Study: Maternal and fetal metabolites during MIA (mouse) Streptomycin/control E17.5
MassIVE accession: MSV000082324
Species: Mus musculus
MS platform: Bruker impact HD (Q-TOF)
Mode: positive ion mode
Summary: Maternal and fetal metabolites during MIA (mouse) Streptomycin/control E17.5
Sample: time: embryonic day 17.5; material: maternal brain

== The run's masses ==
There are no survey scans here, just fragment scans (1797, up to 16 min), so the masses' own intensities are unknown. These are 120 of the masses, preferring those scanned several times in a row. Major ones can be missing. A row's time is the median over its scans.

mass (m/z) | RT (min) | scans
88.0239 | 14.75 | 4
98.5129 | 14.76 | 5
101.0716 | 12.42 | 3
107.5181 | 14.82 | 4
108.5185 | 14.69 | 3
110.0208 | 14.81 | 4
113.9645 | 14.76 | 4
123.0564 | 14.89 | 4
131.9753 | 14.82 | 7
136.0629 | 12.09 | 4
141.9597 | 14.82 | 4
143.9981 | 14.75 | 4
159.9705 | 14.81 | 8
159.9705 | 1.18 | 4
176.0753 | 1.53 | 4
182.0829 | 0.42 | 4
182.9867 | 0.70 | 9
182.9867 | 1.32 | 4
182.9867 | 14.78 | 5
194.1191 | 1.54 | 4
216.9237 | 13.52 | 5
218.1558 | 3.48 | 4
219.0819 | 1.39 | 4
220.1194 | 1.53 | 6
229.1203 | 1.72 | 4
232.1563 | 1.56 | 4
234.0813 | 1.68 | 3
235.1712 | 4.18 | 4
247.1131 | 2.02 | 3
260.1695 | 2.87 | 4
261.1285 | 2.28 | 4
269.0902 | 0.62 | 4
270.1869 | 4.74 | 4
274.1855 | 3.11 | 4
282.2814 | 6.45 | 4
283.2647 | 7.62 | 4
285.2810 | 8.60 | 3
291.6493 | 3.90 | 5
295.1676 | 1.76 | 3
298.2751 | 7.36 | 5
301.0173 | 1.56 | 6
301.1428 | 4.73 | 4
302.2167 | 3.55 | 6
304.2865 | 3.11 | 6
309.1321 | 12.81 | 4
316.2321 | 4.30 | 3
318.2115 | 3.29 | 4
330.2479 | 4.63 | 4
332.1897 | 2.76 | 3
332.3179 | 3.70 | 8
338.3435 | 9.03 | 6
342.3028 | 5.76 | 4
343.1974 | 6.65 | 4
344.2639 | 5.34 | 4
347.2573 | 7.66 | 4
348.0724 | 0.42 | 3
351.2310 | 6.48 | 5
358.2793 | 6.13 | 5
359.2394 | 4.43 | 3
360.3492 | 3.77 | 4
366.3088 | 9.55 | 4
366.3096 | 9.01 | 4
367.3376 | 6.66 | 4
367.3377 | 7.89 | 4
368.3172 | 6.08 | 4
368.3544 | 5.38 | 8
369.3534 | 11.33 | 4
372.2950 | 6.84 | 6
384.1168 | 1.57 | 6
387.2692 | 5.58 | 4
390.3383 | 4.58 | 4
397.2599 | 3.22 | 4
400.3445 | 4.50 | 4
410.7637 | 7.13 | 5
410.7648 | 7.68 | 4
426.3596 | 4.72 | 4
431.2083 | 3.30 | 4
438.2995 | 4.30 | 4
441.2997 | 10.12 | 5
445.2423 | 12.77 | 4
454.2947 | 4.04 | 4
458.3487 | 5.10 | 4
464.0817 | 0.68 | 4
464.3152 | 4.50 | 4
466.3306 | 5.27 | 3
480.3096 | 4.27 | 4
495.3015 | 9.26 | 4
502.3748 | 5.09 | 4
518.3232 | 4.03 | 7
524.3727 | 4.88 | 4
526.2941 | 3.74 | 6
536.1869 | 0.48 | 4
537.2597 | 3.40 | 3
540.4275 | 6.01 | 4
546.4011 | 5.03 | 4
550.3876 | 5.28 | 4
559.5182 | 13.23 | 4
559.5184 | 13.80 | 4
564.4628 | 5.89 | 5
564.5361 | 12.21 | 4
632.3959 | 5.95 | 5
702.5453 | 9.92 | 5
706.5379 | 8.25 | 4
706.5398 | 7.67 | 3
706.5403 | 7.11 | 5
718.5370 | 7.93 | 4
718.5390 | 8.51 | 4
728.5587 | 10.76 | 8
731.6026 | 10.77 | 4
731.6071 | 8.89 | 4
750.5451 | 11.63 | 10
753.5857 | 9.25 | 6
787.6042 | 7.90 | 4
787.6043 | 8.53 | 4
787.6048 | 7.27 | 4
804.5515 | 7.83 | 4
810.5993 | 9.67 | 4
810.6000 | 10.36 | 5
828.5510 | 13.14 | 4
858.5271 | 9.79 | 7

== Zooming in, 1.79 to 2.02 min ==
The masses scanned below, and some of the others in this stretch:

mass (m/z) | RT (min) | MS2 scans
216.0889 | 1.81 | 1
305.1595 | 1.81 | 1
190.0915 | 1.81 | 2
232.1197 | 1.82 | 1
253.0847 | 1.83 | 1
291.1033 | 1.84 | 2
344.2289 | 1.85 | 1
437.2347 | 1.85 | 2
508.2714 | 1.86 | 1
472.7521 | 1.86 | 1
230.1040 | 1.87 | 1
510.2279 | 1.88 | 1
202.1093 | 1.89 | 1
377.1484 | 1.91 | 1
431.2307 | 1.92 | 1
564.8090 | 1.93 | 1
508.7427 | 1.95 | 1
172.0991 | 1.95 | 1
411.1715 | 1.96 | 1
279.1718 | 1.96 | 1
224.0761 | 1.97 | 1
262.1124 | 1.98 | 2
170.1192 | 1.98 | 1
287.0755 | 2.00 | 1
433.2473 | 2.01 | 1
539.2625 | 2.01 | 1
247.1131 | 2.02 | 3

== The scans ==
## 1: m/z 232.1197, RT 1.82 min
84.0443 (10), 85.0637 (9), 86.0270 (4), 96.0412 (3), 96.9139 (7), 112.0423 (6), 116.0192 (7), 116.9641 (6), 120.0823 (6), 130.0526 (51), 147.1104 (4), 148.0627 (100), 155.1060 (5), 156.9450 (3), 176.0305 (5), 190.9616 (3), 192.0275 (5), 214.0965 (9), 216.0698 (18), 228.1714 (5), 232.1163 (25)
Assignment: Ion formula probably C10H18NO5+. Much of the strong signal is not assigned to this ion.

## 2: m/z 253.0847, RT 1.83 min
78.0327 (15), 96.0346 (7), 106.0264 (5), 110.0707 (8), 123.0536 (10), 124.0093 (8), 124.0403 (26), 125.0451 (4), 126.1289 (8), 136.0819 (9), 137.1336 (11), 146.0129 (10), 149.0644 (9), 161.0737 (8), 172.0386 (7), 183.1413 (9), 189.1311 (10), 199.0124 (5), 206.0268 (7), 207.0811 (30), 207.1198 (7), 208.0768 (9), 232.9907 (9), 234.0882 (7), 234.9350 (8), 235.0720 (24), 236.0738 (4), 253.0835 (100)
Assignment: By mass alone: 124.0403 C6H6NO2+.

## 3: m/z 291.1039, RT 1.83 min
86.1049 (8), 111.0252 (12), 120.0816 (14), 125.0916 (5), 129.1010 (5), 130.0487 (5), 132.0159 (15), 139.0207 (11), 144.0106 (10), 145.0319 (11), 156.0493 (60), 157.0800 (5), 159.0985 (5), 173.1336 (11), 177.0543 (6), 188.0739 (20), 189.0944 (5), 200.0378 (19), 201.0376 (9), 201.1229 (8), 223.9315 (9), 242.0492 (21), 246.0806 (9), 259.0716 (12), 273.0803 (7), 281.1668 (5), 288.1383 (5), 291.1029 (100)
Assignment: Not annotated.

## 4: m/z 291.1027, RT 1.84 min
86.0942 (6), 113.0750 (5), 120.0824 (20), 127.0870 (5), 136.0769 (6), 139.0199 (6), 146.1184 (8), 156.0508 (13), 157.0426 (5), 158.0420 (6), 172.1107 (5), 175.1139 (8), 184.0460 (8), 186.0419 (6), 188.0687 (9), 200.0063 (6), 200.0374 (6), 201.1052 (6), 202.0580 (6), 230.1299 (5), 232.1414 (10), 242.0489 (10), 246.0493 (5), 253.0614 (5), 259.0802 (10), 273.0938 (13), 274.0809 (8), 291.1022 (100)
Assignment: Mass differences fit H2O to 273.0938. By mass alone: 136.0769 C8H10NO+, 120.0824 C8H10N+. Commonly read as 136.0769 (tyrosine immonium), 120.0824 (phenylalanine immonium), though other structures fit.

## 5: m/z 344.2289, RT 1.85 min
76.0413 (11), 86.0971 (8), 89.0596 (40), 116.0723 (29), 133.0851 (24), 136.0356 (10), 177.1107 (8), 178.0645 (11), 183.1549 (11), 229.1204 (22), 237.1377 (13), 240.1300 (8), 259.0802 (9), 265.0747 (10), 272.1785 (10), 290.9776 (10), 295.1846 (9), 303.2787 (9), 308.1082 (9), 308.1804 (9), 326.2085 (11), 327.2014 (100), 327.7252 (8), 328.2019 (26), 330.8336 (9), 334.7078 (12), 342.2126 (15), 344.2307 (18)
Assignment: Ion formula probably C14H34NO8+. The call may need more than this one scan.
Annotated peaks:
  89.0596 C4H9O2+
  327.2014 C14H31O8+
  344.2307 precursor

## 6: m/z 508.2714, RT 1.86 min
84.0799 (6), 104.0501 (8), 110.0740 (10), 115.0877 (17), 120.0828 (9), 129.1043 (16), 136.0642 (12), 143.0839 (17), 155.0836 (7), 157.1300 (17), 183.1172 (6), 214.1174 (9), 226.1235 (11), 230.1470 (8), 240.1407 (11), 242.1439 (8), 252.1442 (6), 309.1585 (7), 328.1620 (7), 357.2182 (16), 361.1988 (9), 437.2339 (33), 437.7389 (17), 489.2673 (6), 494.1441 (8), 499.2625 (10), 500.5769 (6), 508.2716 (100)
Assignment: By mass alone: 115.0877 C5H11N2O+, 104.0501 C7H6N+.

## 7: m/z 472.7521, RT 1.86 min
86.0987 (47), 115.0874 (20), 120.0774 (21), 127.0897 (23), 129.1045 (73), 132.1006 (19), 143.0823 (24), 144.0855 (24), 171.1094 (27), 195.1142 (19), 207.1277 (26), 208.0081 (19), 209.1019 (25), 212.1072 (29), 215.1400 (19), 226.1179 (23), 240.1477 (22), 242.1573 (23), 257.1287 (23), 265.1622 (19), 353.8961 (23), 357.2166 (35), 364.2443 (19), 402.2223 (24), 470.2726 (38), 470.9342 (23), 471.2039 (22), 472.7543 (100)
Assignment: By mass alone: 115.0874 C5H11N2O+.

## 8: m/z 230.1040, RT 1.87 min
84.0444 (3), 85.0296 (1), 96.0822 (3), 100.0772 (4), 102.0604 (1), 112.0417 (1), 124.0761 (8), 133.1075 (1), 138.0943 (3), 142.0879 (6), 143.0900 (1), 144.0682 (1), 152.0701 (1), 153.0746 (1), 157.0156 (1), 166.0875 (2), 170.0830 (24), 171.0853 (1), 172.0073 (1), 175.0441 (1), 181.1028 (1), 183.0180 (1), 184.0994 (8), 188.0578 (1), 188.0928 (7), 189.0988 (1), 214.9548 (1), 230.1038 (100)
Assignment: Ion formula probably C10H16NO5+.
Annotated peaks:
  84.0444 C4H6NO+
  85.0296 C4H5O2+
  96.0822 C6H10N+
  100.0772 C5H10NO+
  124.0761 C7H10NO+
  142.0879 C7H12NO2+
  166.0875 C9H12NO2+
  170.0830 C8H12NO3+
  188.0928 C8H14NO4+
  230.1038 precursor

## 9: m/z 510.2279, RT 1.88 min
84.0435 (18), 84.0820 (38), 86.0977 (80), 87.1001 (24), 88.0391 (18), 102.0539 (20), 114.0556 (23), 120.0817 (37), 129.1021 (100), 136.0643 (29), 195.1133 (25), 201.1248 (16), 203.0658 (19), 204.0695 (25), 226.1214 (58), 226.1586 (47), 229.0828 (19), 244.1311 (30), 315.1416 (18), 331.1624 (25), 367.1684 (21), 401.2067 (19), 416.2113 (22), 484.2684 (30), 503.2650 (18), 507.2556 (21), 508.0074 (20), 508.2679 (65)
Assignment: By mass alone: 120.0817 C8H10N+, 114.0556 C5H8NO2+, 88.0391 C3H6NO2+, 86.0977 C5H12N+, 84.0820 C5H10N+. Commonly read as 120.0817 (phenylalanine immonium), 86.0977 (leucine or isoleucine immonium), 84.0820 (lysine or pipecolate immonium), though other structures fit.

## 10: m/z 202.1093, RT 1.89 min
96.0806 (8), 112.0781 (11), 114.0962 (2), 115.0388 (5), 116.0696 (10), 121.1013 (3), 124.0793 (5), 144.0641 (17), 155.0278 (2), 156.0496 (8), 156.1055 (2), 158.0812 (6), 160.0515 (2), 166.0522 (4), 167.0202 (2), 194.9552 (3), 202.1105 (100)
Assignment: By mass alone: 121.1013 C9H13+, 96.0806 C6H10N+.

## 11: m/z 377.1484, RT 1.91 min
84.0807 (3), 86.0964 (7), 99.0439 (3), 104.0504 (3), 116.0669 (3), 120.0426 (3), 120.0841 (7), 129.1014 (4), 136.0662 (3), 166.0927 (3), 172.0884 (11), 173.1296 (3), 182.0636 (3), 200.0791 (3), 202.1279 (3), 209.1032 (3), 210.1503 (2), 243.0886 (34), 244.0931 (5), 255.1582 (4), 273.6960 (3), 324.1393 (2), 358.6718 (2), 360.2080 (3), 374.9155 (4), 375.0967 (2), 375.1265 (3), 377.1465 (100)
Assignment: Tentatively Riboflavin, Cc1cc2nc3c(=O)[nH]c(=O)nc-3n(CC(O)C(O)C(O)CO)c2cc1C (C17H20N4O6, [M+H]+). Class: Pteridines and derivatives.
Possible structures for C17H20N4O6 [M+H]+ (probability):
  Riboflavin, Cc1cc2nc3c(=O)[nH]c(=O)nc-3n(CC(O)C(O)C(O)CO)c2cc1C: 0.56
  Cc1ccc2c(nc3c(=O)[nH]c(=O)nc-3n2CC(O)C(O)C(O)CO)c1C: 0.04
  something else: 0.40
Annotated peaks:
  84.0807 C5H10N+
  86.0964 C5H12N+
  99.0439 C5H7O2+
  104.0504 C7H6N+
  172.0884 C10H10N3+
  377.1465 precursor

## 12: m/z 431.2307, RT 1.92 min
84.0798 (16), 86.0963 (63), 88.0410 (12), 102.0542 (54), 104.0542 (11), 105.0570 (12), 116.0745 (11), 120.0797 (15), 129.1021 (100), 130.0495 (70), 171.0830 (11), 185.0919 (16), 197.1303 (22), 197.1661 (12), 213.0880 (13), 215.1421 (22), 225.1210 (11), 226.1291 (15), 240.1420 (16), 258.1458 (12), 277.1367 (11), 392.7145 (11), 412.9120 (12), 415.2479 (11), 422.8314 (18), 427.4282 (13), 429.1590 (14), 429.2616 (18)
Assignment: By mass alone: 86.0963 C5H12N+. Commonly read as 86.0963 (leucine or isoleucine immonium), though other structures fit. Ranked ion formulas (unconfirmed): C22H31N4O5+, score 0.08.

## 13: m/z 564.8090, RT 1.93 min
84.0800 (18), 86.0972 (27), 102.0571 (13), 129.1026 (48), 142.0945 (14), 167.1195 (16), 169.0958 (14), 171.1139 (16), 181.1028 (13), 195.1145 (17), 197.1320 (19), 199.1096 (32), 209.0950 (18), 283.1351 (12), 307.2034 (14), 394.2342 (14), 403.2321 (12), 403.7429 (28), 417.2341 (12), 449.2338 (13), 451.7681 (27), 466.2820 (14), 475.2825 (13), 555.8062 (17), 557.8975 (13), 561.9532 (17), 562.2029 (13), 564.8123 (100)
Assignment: By mass alone: 167.1195 C9H15N2O+, 86.0972 C5H12N+. Commonly read as 86.0972 (leucine or isoleucine immonium), though other structures fit.

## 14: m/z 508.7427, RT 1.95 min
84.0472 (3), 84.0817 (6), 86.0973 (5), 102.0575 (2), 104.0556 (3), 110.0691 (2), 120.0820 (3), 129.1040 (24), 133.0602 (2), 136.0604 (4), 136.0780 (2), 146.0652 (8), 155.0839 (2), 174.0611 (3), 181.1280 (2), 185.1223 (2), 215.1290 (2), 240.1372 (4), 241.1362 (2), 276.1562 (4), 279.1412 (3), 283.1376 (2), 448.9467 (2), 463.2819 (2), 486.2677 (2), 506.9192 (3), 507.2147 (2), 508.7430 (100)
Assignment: By mass alone: 120.0820 C8H10N+, 86.0973 C5H12N+, 84.0817 C5H10N+. Commonly read as 86.0973 (leucine or isoleucine immonium), 84.0817 (lysine or pipecolate immonium), though other structures fit.

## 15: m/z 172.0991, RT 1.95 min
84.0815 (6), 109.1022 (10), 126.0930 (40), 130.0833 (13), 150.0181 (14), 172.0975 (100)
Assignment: Ion C8H14NO3+, likely [M+H]+ of C8H13NO3; structure open. Class: Carboxylic acids and derivatives.
Annotated peaks:
  84.0815 C5H10N+
  126.0930 C7H12NO+
  172.0975 precursor

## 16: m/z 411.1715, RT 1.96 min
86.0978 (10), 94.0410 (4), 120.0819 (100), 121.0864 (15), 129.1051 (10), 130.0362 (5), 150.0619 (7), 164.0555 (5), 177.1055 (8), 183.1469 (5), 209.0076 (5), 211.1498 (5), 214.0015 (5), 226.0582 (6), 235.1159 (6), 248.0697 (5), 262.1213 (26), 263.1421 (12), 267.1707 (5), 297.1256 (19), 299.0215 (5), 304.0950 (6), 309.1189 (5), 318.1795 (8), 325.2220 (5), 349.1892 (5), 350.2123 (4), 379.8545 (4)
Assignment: Ion formula probably C18H27N4O5S+.
Possible structures for C18H26N4O5S [M+H]+ (probability):
  CSCCC(NC(=O)C(Cc1ccccc1)NC(=O)CNC(=O)CN)C(=O)O: 0.21
  Phe-Asn-Met, CSCCC(NC(=O)C(CC(N)=O)NC(=O)C(N)Cc1ccccc1)C(=O)O: 0.07
  Asn-Phe-Met, CSCCC(NC(=O)C(Cc1ccccc1)NC(=O)C(N)CC(N)=O)C(=O)O: 0.03
  Phe-Met-Asn, CSCCC(NC(=O)C(N)Cc1ccccc1)C(=O)NC(CC(N)=O)C(=O)O: 0.03
  CSCCC(NC(=O)CNC(=O)CNC(=O)C(N)Cc1ccccc1)C(=O)O (in silico): 0.03
  something else: 0.63
Annotated peaks:
  86.0978 C5H12N+
  94.0410 C4H4N3+
  120.0819 C8H10N+
  164.0555 C5H10NO5+
  177.1055 C7H17N2OS+
  211.1498 C16H19+
  235.1159 C14H19OS+
  267.1707 C14H23N2O3+
  304.0950 C14H14N3O5+
  349.1892 C17H25N4O4+

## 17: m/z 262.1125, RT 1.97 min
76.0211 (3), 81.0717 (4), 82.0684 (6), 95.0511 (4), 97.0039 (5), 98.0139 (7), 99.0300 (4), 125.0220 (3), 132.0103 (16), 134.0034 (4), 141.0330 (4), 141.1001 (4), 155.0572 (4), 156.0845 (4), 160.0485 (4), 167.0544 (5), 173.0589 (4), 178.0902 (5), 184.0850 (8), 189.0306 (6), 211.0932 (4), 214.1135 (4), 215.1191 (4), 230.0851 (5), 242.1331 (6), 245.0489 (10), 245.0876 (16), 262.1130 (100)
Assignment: Mass differences fit NH3 to 245.0876.

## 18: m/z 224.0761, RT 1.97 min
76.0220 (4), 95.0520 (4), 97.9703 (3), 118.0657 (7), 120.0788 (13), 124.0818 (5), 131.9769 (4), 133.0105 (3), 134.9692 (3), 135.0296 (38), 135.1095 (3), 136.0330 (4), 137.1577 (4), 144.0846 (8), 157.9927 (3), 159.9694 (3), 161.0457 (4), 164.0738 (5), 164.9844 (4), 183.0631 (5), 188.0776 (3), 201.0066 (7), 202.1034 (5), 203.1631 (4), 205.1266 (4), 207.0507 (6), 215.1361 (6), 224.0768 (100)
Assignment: The ion is C11H14NO2S+. A better scan would help confirm this.

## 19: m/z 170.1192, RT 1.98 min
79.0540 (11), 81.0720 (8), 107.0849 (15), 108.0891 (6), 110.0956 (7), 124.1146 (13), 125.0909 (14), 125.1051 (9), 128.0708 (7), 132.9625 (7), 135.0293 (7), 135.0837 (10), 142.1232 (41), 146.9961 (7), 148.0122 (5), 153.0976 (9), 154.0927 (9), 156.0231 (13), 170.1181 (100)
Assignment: Ion formula probably C9H16NO2+. A better scan would help confirm this.

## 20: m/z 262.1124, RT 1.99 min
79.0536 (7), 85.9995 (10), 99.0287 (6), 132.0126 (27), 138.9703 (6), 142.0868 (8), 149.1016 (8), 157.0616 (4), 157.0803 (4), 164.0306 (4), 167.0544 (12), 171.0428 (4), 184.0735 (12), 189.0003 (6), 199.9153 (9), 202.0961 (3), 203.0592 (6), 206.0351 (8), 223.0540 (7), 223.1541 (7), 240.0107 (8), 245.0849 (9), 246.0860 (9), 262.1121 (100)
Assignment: Ranked ion formulas (unconfirmed): C11H20NO4S+, score 0.29.

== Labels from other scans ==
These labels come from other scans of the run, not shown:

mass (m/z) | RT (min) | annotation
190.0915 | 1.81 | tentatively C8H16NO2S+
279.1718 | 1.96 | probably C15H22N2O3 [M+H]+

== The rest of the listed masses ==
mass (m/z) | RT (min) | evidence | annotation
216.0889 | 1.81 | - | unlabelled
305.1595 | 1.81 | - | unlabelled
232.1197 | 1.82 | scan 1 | tentatively C10H18NO5+ (the spectrum may be mixed)
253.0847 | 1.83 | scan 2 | unlabelled
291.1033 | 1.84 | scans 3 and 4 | unlabelled
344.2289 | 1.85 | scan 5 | tentatively C14H34NO8+
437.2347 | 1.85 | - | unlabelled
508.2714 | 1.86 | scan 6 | unlabelled
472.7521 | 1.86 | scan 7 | unlabelled
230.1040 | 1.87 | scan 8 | tentatively C10H16NO5+
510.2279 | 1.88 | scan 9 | unlabelled
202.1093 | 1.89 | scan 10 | unlabelled
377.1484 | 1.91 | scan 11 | tentatively Riboflavin, C17H20N4O6 [M+H]+
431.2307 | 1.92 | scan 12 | unlabelled
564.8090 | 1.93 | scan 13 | unlabelled
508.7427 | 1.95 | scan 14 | unlabelled
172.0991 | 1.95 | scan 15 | probably C8H13NO3 [M+H]+
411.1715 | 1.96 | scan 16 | tentatively C18H27N4O5S+
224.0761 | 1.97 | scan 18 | probably C11H14NO2S+
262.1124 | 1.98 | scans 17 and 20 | unlabelled
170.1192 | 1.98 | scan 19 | tentatively C9H16NO2+
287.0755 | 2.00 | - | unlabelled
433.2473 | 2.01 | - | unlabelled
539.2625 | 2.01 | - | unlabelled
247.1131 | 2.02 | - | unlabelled